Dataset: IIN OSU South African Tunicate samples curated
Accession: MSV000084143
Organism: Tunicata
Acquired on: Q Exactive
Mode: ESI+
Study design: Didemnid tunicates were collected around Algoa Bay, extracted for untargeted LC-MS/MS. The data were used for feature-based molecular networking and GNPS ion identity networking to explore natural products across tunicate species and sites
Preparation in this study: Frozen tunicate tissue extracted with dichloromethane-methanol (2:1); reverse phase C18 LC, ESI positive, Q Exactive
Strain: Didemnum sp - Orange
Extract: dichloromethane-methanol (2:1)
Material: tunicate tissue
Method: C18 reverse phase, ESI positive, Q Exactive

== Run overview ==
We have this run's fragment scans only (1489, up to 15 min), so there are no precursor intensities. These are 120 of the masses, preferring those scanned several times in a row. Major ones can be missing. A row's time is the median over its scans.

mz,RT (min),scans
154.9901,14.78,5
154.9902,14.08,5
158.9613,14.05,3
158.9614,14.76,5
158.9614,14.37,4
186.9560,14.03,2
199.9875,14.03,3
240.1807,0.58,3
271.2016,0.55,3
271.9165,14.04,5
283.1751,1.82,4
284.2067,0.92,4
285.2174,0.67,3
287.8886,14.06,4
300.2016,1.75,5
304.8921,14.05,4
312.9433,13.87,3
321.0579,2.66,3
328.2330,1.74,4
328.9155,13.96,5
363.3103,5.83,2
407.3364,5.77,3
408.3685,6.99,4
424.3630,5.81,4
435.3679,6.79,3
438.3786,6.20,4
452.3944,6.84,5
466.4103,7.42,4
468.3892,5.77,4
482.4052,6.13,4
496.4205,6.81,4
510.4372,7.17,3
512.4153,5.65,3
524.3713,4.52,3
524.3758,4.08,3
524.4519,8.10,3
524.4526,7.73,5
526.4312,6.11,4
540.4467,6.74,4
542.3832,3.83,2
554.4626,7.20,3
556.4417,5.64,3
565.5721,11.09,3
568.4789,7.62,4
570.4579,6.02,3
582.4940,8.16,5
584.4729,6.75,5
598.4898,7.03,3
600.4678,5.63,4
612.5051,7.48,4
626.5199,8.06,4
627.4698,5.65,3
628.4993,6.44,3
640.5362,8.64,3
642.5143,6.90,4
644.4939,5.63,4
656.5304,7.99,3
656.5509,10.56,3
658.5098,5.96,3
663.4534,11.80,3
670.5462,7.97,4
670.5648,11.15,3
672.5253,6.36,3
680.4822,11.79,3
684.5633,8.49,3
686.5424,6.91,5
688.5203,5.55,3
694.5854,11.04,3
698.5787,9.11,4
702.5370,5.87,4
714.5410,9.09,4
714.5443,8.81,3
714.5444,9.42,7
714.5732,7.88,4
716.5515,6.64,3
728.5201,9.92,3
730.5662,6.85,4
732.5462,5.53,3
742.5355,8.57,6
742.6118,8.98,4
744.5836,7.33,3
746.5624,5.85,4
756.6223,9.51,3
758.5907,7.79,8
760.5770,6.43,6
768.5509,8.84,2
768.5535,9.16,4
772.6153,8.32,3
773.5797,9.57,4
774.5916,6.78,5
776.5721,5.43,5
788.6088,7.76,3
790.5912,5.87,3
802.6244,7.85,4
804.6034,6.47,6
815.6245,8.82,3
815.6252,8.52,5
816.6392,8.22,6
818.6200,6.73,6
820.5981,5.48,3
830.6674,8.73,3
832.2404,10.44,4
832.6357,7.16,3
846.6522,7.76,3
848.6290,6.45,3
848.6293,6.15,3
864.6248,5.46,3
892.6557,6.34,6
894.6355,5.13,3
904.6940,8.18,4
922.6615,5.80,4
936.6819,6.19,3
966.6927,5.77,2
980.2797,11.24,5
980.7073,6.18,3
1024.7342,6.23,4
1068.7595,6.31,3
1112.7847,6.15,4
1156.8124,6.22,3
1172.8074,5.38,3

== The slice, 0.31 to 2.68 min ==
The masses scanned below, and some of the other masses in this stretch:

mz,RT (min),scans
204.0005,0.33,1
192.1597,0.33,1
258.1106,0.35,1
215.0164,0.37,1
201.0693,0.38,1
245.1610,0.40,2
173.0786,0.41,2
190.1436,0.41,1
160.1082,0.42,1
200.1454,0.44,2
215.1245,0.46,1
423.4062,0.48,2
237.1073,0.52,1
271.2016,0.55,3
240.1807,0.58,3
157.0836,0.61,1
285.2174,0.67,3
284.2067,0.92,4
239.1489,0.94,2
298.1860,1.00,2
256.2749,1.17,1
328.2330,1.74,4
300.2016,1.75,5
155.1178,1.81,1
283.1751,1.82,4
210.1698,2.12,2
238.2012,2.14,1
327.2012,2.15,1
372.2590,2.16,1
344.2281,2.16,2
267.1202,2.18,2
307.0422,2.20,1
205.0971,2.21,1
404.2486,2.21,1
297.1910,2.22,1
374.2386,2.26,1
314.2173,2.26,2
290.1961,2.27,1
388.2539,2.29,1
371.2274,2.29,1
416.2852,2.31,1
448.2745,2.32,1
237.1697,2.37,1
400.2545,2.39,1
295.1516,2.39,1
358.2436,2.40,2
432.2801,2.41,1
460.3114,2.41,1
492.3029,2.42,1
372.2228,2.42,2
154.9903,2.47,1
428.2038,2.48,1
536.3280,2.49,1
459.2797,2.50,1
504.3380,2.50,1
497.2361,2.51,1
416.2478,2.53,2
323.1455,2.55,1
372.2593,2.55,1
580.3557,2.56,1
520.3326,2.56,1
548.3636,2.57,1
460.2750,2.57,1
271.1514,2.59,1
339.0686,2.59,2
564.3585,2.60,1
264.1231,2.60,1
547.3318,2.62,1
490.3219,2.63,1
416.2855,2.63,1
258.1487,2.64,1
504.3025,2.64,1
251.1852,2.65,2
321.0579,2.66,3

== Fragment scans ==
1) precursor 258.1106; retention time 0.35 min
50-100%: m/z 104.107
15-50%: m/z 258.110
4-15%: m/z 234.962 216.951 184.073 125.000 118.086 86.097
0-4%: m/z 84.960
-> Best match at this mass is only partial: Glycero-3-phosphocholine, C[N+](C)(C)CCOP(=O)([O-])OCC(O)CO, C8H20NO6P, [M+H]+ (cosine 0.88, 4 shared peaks). Formula candidates: C8H21NO6P+, score 0.16. Low-mass fragments fit 118.086 C5H12NO2+, 104.107 C5H14NO+. Commonly read as 104.107 (choline), though other structures fit.

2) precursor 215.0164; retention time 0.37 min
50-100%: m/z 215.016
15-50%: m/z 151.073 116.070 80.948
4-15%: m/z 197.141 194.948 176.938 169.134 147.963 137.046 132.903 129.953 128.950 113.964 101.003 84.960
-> Best ion formula, uncertain: C6H8NaO7+. The call may need more than this one scan.

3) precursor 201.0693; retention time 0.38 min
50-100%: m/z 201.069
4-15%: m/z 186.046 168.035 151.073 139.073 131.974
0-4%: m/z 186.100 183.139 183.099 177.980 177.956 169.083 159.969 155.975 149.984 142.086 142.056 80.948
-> Best ion formula, uncertain: C8H13N2O2S+. The call may need more than this one scan.

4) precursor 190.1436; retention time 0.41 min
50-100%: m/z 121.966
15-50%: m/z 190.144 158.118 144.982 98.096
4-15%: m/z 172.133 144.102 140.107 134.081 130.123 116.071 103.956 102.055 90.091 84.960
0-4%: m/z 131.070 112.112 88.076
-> Likely formula C9H19NO3 ([M+H]+, ion C9H20NO3+).

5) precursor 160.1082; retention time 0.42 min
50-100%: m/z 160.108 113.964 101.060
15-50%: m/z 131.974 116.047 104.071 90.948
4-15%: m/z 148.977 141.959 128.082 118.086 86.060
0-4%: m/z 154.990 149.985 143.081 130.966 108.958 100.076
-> Likely formula C6H13N3O2 ([M+H]+, ion C6H14N3O2+).

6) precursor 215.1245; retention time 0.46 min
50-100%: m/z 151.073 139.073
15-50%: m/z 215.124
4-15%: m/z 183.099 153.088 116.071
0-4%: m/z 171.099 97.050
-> Tentatively 2-N,4-N-bis(methoxymethyl)-1,3,5-triazine-2,4,6-triamine, COCNc1nc(N)nc(NCOC)n1 or a related isomer (C7H14N6O2, [M+H]+). (p = 0.51).
Peak formulas, by exact mass: 215.124: C7H15N6O2+ precursor; 183.099: C6H11N6O+

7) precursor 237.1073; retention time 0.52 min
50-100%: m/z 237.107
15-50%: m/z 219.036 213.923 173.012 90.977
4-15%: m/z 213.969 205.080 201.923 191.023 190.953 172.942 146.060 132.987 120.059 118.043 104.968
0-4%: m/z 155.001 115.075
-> Elutes with scan 6, and the two masses fit one molecule, C7H14N6O2, as [M+H]+ there and [M+Na]+ here. The ion is then C7H14N6NaO2+.

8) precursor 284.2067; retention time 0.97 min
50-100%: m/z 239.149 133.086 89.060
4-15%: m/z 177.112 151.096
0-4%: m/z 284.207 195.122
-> Tentatively 3,6,9,12,15-Pentaoxaheptadecan-1-ol, CCOCCOCCOCCOCCOCCO (C12H26O6, [M+NH4]+). (p = 0.55).
Chance of each structure for C12H26O6 [M+NH4]+: 3,6,9,12,15-Pentaoxaheptadecan-1-ol, CCOCCOCCOCCOCCOCCO, p=0.55; none of these, p=0.45
Peak formulas, by exact mass: 284.207: C12H30NO6+ precursor; 239.149: C10H23O6+; 151.096: C6H15O4+; 89.060: C4H9O2+

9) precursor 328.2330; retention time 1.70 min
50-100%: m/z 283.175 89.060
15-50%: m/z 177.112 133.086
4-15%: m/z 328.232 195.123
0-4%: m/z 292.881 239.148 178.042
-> Tentatively CCOCCOCCOCCOCCOCCOCCO (C14H30O7, [M+NH4]+). (p = 0.63). Likely class: Organooxygen compounds.
Chance of each structure for C14H30O7 [M+NH4]+: CCOCCOCCOCCOCCOCCOCCO, p=0.63; none of these, p=0.37
Peak formulas, by exact mass: 328.232: C14H34NO7+ precursor; 283.175: C12H27O7+; 195.123: C8H19O5+; 89.060: C4H9O2+

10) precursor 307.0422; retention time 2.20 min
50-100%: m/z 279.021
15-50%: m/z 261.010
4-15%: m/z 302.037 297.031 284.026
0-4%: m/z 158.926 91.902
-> Reads as metal adduct ion. (p = 0.52)

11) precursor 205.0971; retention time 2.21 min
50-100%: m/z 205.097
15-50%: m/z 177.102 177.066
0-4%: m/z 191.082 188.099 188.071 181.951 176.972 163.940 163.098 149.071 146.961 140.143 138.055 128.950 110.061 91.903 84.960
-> Likely formula C11H12N2O2 ([M+H]+, ion C11H13N2O2+). (p = 0.90).
Chance of each structure for C11H12N2O2 [M+H]+: Fenozolone, CCNC1=NC(=O)C(c2ccccc2)O1, p=0.28; Thozalinone, CN(C)C1=NC(=O)C(c2ccccc2)O1, p=0.05; none of these, p=0.67
Peak formulas, by exact mass: 205.097: C11H13N2O2+ precursor; 191.082: C10H11N2O2+; 177.066: C9H9N2O2+

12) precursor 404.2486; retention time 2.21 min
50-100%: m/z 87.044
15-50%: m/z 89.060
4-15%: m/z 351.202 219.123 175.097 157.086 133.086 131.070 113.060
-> Best ion formula, uncertain: C16H38NO10+. The call may need more than this one scan. (p = 0.52).
Peak formulas, by exact mass: 351.202: C16H31O8+; 219.123: C10H19O5+; 175.097: C8H15O4+; 157.086: C8H13O3+; 131.070: C6H11O3+; 113.060: C6H9O2+; 89.060: C4H9O2+; 87.044: C4H7O2+

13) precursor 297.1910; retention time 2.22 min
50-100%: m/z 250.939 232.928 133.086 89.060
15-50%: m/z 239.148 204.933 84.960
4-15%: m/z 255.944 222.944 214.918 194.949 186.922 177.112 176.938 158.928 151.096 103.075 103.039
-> Likely formula C13H28O7 ([M+H]+, ion C13H29O7+). Some main peaks are unassigned, so the spectrum may be mixed.

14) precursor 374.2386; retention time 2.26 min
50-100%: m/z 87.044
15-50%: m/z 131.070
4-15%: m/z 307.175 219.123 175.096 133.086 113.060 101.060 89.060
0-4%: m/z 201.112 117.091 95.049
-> Best ion formula, uncertain: C15H36NO9+. (p = 0.66).
Chance of each structure for C15H32O9 [M+NH4]+: COC(O)COCCOCCOCCOCCOCCOCCO, p=0.41; none of these, p=0.59
Peak formulas, by exact mass: 307.175: C14H27O7+; 175.096: C8H15O4+; 131.070: C6H11O3+; 113.060: C6H9O2+; 101.060: C5H9O2+; 89.060: C4H9O2+; 87.044: C4H7O2+

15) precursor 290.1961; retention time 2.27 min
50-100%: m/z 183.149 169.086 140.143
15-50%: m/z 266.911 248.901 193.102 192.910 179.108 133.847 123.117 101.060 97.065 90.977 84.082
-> Low-mass fragments fit 140.143 C9H18N+, 123.117 C9H15+, 101.060 C5H9O2+.

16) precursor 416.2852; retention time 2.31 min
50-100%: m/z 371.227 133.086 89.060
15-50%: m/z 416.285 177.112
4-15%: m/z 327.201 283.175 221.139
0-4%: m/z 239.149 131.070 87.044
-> Likely formula C18H38O9 ([M+NH4]+, ion C18H42NO9+). (p = 0.84). Likely class: Organooxygen compounds.
Chance of each structure for C18H38O9 [M+NH4]+: 3,6,9,12,15,18,21,24-octaoxahexacosan-1-ol, CCOCCOCCOCCOCCOCCOCCOCCOCCO, p=0.41; none of these, p=0.59
Peak formulas, by exact mass: 416.285: C18H42NO9+ precursor; 371.227: C16H35O9+; 327.201: C14H31O8+; 283.175: C12H27O7+; 221.139: C10H21O5+; 89.060: C4H9O2+

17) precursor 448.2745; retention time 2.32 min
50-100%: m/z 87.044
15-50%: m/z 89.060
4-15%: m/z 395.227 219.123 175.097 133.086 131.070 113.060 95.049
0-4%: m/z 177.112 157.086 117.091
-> Best ion formula, uncertain: C18H42NO11+. (p = 0.66).
Peak formulas, by exact mass: 395.227: C18H35O9+; 219.123: C10H19O5+; 175.097: C8H15O4+; 131.070: C6H11O3+; 113.060: C6H9O2+; 95.049: C6H7O+; 89.060: C4H9O2+; 87.044: C4H7O2+

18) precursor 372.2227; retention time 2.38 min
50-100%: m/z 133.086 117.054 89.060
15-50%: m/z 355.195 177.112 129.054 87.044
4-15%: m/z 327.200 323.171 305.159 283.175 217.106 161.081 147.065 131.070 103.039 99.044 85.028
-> Tentatively COC(=O)COCCOCCOCCOCCOCCOCCO (C15H30O9, [M+NH4]+). (p = 0.70). Likely class: Carboxylic acids and derivatives.
Chance of each structure for C15H30O9 [M+NH4]+: COC(=O)COCCOCCOCCOCCOCCOCCO, p=0.70; O=C(O)CCOCCOCCOCCOCCOCCOCCO, p=0.05; none of these, p=0.25
Peak formulas, by exact mass: 355.195: C15H31O9+; 327.200: C14H31O8+; 323.171: C14H27O8+; 305.159: C14H25O7+; 283.175: C12H27O7+; 161.081: C7H13O4+; 147.065: C6H11O4+; 131.070: C6H11O3+; 129.054: C6H9O3+; 117.054: C5H9O3+; 103.039: C4H7O3+; 99.044: C5H7O2+; 89.060: C4H9O2+; 87.044: C4H7O2+; 85.028: C4H5O2+

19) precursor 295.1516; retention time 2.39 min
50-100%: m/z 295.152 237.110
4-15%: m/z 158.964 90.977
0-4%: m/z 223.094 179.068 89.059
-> Best ion formula, uncertain: C14H24NaO5+. (p = 0.73).
Chance of each structure for C14H24O5 [M+Na]+: COC(=O)CCCC=CCC1OC(C)(C)OC1CO, p=0.11; none of these, p=0.89
Peak formulas, by exact mass: 295.152: C14H24NaO5+ precursor; 237.110: C11H18NaO4+

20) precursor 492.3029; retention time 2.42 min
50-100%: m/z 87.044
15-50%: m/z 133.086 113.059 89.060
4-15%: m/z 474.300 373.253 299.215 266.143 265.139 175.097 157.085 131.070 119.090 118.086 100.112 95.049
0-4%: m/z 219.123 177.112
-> Tentatively OCCOCCOCCOCCOCCOOCCOCCOCCOCCOCCO or a related isomer (C20H42O12, [M+NH4]+). (p = 0.52). Likely class: Organooxygen compounds.
Chance of each structure for C20H42O12 [M+NH4]+: OCCOCCOCCOCCOCCOOCCOCCOCCOCCOCCO, p=0.20; none of these, p=0.80
Peak formulas, by exact mass: 175.097: C8H15O4+; 157.085: C8H13O3+; 131.070: C6H11O3+; 113.059: C6H9O2+; 95.049: C6H7O+; 89.060: C4H9O2+; 87.044: C4H7O2+

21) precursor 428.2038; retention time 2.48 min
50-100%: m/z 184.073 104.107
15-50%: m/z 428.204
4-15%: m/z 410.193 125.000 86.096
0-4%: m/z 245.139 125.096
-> Likely the lipid LPC 9:1;O2 (C17H34NO9P, [M+H]+). (p = 0.78).
Peak formulas, by exact mass: 428.204: C17H35NO9P+ precursor; 410.193: C17H33NO8P+; 184.073: C5H15NO4P+; 125.000: C2H6O4P+; 104.107: C5H14NO+; 86.096: C5H12N+

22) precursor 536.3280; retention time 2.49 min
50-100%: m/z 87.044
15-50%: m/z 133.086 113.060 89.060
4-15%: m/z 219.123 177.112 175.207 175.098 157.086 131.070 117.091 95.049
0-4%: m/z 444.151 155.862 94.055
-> Likely formula C22H46O13 ([M+NH4]+, ion C22H50NO13+). (p = 0.84). Likely class: Organooxygen compounds.
Peak formulas, by exact mass: 219.123: C10H19O5+; 157.086: C8H13O3+; 131.070: C6H11O3+; 117.091: C6H13O2+; 113.060: C6H9O2+; 95.049: C6H7O+; 89.060: C4H9O2+; 87.044: C4H7O2+

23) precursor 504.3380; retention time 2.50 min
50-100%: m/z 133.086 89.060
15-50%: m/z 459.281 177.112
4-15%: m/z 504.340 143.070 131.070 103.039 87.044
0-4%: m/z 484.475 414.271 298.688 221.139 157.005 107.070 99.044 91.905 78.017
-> Tentatively CCOCCOCCOCCOCCOCCOCCOCCOCCOCCOCCO (C22H46O11, [M+NH4]+). (p = 0.63). Likely class: Organooxygen compounds.
Chance of each structure for C22H46O11 [M+NH4]+: CCOCCOCCOCCOCCOCCOCCOCCOCCOCCOCCO, p=0.63; OCCOCCOCCOCCOCCCCOCCOCCOCCOCCOCCO, p=0.03; none of these, p=0.34
Peak formulas, by exact mass: 504.340: C22H50NO11+ precursor; 459.281: C20H43O11+; 143.070: C7H11O3+; 131.070: C6H11O3+; 103.039: C4H7O3+; 89.060: C4H9O2+; 87.044: C4H7O2+

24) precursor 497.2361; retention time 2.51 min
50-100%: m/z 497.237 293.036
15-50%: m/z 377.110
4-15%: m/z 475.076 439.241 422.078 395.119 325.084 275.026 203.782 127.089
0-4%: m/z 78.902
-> Composition C20H42KO11+; not identified further. Another ion of the same compound would help confirm this. Some main peaks are unassigned, so the spectrum may be mixed.

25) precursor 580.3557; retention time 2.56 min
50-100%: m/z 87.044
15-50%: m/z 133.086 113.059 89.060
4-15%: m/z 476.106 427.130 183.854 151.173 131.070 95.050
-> Best ion formula, uncertain: C24H54NO14+. (p = 0.66). Likely class: Organooxygen compounds.
Chance of each structure for C24H50O14 [M+NH4]+: OCCOCCOCCOCCOCCOCCOCCOCCOCCOCCOCCOCCOO, p=0.20; OCCOCCOCCOCCOCCOCCOOCCOCCOCCOCCOCCOCCO, p=0.04; none of these, p=0.76
Peak formulas, by exact mass: 131.070: C6H11O3+; 113.059: C6H9O2+; 95.050: C6H7O+; 89.060: C4H9O2+; 87.044: C4H7O2+

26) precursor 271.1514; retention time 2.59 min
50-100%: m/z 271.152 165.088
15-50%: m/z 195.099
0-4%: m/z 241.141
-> Unknown.

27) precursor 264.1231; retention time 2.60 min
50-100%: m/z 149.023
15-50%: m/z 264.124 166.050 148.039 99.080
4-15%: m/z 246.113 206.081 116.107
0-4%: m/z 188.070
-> Tentatively 2-[(4-hydroxycyclohexyl)carbamoyl]benzoic acid, O=C(O)c1ccccc1C(=O)NC1CCC(O)CC1 (C14H17NO4, [M+H]+). (p = 0.59). Likely class: Benzene and substituted derivatives.
Chance of each structure: 2-[(4-hydroxycyclohexyl)carbamoyl]benzoic acid, O=C(O)c1ccccc1C(=O)NC1CCC(O)CC1 as [M+H]+, p=0.59; Phthalofyne, C#CC(C)(CC)OC(=O)c1ccccc1C(=O)O as [M+NH4]+, p=0.04; none of these, p=0.37
Peak formulas, by exact mass: 264.124: C14H18NO4+ precursor; 246.113: C14H16NO3+; 206.081: C11H12NO3+; 166.050: C8H8NO3+; 149.023: C8H5O3+; 148.039: C8H6NO2+; 116.107: C6H14NO+; 99.080: C6H11O+

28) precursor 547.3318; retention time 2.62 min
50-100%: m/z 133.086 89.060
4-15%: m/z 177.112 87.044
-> [M+H]+ of C24H50O13, probably dodecaethylene glycol, OCCOCCOCCOCCOCCOCCOCCOCCOCCOCCOCCOCCO. (p = 0.84). Likely class: Organooxygen compounds.
Chance of each structure for C24H50O13 [M+H]+: dodecaethylene glycol, OCCOCCOCCOCCOCCOCCOCCOCCOCCOCCOCCOCCO, p=0.84; none of these, p=0.16
Peak formulas, by exact mass: 89.060: C4H9O2+ (piece *CCOCCO); 87.044: C4H7O2+

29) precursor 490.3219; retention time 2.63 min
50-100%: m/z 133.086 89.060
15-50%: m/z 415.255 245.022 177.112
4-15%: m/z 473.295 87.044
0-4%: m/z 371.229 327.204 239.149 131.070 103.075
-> Tentatively COCCOCCOCCOCCOCCOCCOCCOCCOCCOCCO (C21H44O11, [M+NH4]+). (p = 0.70). Likely class: Organooxygen compounds.
Chance of each structure for C21H44O11 [M+NH4]+: COCCOCCOCCOCCOCCOCCOCCOCCOCCOCCO, p=0.70; none of these, p=0.30
Peak formulas, by exact mass: 473.295: C21H45O11+; 415.255: C18H39O10+; 89.060: C4H9O2+; 87.044: C4H7O2+

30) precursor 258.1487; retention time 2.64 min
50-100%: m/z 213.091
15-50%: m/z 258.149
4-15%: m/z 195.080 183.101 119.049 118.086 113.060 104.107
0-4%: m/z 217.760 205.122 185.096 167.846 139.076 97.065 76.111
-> Likely formula C16H19NO2 ([M+H]+, ion C16H20NO2+). (p = 0.93).
Chance of each structure for C16H19NO2 [M+H]+: 4-[2-(dimethylamino)-1-(4-hydroxyphenyl)ethyl]phenol, CN(C)CC(c1ccc(O)cc1)c1ccc(O)cc1, p=0.11; 4-[2-(ethylamino)-2-(4-hydroxyphenyl)ethyl]phenol, CCNC(Cc1ccc(O)cc1)c1ccc(O)cc1, p=0.03; none of these, p=0.86
Peak formulas, by exact mass: 258.149: C16H20NO2+ precursor; 213.091: C14H13O2+; 195.080: C14H11O+; 119.049: C8H7O+; 118.086: C5H12NO2+; 113.060: C6H9O2+; 104.107: C5H14NO+

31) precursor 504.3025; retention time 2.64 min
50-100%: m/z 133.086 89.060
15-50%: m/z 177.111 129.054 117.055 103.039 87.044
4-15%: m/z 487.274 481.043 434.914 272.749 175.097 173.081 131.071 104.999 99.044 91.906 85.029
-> Likely formula C21H42O12 ([M+NH4]+, ion C21H46NO12+). (p = 0.93). Likely class: Carboxylic acids and derivatives.
Chance of each structure for C21H42O12 [M+NH4]+: O=C(O)CCOCCOCCOCCOCCOCCOCCOCCOCCOCCO, p=0.14; COC(=O)COCCOCCOCCOCCOCCOCCOCCOCCOCCO, p=0.07; none of these, p=0.79
Peak formulas, by exact mass: 487.274: C21H43O12+; 175.097: C8H15O4+; 173.081: C8H13O4+; 131.071: C6H11O3+; 129.054: C6H9O3+; 117.055: C5H9O3+; 103.039: C4H7O3+; 99.044: C5H7O2+; 89.060: C4H9O2+; 87.044: C4H7O2+; 85.029: C4H5O2+

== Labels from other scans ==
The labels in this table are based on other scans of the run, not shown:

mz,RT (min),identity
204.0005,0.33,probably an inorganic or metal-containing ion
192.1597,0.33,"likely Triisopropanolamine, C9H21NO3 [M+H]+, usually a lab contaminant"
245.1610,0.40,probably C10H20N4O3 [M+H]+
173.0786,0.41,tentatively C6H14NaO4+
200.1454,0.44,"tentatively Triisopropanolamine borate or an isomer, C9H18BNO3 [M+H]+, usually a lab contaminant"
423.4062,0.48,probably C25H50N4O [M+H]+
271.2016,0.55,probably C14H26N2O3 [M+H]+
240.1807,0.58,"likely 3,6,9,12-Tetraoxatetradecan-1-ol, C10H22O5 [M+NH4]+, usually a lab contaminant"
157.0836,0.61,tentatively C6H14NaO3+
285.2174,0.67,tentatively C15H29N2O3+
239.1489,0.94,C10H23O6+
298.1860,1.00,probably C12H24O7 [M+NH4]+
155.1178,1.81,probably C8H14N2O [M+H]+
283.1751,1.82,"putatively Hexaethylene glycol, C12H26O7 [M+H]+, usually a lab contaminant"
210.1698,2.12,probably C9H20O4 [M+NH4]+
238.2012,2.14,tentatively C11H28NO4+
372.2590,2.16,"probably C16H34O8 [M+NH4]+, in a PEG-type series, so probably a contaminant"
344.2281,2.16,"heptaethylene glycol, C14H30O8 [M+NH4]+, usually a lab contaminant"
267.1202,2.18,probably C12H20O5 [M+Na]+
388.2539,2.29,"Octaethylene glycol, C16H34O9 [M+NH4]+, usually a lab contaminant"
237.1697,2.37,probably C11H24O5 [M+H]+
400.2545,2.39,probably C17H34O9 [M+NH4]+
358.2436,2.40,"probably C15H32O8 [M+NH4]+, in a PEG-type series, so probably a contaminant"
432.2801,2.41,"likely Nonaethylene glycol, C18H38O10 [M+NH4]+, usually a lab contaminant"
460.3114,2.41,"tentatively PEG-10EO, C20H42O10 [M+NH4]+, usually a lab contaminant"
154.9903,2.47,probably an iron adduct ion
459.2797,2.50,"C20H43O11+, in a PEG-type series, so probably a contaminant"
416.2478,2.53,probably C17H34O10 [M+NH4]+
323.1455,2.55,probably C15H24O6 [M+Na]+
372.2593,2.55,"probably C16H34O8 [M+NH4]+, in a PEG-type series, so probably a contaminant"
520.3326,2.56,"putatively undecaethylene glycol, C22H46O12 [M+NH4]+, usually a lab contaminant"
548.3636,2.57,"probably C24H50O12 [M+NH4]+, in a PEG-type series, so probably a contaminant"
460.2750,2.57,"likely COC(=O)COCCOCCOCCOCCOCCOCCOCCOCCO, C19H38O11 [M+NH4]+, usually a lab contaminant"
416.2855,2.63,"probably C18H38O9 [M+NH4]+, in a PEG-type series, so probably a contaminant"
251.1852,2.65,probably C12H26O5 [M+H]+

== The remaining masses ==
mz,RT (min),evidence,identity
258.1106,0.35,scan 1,not assigned
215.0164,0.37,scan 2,tentatively C6H8NaO7+
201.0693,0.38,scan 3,tentatively C8H13N2O2S+
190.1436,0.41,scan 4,probably C9H19NO3 [M+H]+
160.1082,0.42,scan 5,probably C6H13N3O2 [M+H]+
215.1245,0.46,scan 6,"tentatively 2-N,4-N-bis(methoxymethyl)-1,3,5-triazine-2,4,6-triamine or an isomer, C7H14N6O2 [M+H]+, usually a lab contaminant"
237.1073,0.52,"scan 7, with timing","probably [M+Na]+ of the molecule that gives 215.1245 (C7H14N6O2), usually a lab contaminant"
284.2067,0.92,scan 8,"tentatively 3,6,9,12,15-Pentaoxaheptadecan-1-ol, C12H26O6 [M+NH4]+, usually a lab contaminant"
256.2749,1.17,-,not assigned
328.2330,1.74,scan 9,"tentatively CCOCCOCCOCCOCCOCCOCCO, C14H30O7 [M+NH4]+, usually a lab contaminant"
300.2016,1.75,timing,"probably [M+NH4]+ of the molecule that gives 283.1751 (putatively Hexaethylene glycol), usually a lab contaminant"
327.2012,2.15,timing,"probably [M+H]+ of the molecule that gives 344.2281 (heptaethylene glycol), usually a lab contaminant"
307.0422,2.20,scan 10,probably a metal adduct ion
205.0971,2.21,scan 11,probably C11H12N2O2 [M+H]+
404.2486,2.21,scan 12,tentatively C16H38NO10+
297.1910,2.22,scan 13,probably C13H28O7 [M+H]+ (the spectrum may be mixed)
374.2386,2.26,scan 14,tentatively C15H36NO9+
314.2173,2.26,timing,probably [M+NH4]+ of the molecule that gives 297.1910 (C13H28O7)
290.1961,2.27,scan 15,not assigned
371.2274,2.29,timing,"probably [M+H]+ of the molecule that gives 388.2539 (Octaethylene glycol), usually a lab contaminant"
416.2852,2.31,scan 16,"probably C18H38O9 [M+NH4]+, in a PEG-type series, so probably a contaminant"
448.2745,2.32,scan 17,tentatively C18H42NO11+
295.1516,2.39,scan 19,tentatively C14H24NaO5+
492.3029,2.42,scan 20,"tentatively OCCOCCOCCOCCOCCOOCCOCCOCCOCCOCCO or an isomer, C20H42O12 [M+NH4]+, usually a lab contaminant"
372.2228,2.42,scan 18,"tentatively COC(=O)COCCOCCOCCOCCOCCOCCO, C15H30O9 [M+NH4]+, usually a lab contaminant"
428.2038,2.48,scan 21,"likely LPC 9:1;O2, C17H34NO9P [M+H]+"
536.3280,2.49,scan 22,probably C22H46O13 [M+NH4]+
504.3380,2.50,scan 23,"tentatively CCOCCOCCOCCOCCOCCOCCOCCOCCOCCOCCO, C22H46O11 [M+NH4]+, usually a lab contaminant"
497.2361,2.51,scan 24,probably C20H42KO11+ (the spectrum may be mixed)
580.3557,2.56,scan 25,tentatively C24H54NO14+
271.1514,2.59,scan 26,not assigned
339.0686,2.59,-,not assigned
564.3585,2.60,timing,"probably [M+NH4]+ of the molecule that gives 547.3318 (likely dodecaethylene glycol), usually a lab contaminant"
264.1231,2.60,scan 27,"tentatively 2-[(4-hydroxycyclohexyl)carbamoyl]benzoic acid, C14H17NO4 [M+H]+"
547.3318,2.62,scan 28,"likely dodecaethylene glycol, C24H50O13 [M+H]+, usually a lab contaminant"
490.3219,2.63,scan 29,"tentatively COCCOCCOCCOCCOCCOCCOCCOCCOCCOCCO, C21H44O11 [M+NH4]+, usually a lab contaminant"
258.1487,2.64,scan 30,probably C16H19NO2 [M+H]+
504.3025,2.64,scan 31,probably C21H42O12 [M+NH4]+
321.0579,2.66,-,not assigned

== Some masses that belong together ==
- At 0.46 min, 2 masses probably come from one molecule, tentatively 2-N,4-N-bis(methoxymethyl)-1,3,5-triazine-2,4,6-triamine or an isomer (C7H14N6O2), usually a lab contaminant: 215.1245 [M+H]+ and 237.1073 [M+Na]+.
- At 1.82 min, 2 masses probably come from one molecule, putatively Hexaethylene glycol (C12H26O7), usually a lab contaminant: 283.1751 [M+H]+ and 300.2016 [M+NH4]+.
- At 2.16 min, 2 masses probably come from one molecule, heptaethylene glycol (C14H30O8), usually a lab contaminant: 344.2281 [M+NH4]+ and 327.2012 [M+H]+.
- At 2.22 min, 2 masses probably come from one molecule, C13H28O7: 297.1910 [M+H]+ and 314.2173 [M+NH4]+.
- At 2.29 min, 2 masses probably come from one molecule, Octaethylene glycol (C16H34O9), usually a lab contaminant: 388.2539 [M+NH4]+ and 371.2274 [M+H]+.
- At 2.62 min, 2 masses probably come from one molecule, likely dodecaethylene glycol (C24H50O13), usually a lab contaminant: 547.3318 [M+H]+ and 564.3585 [M+NH4]+.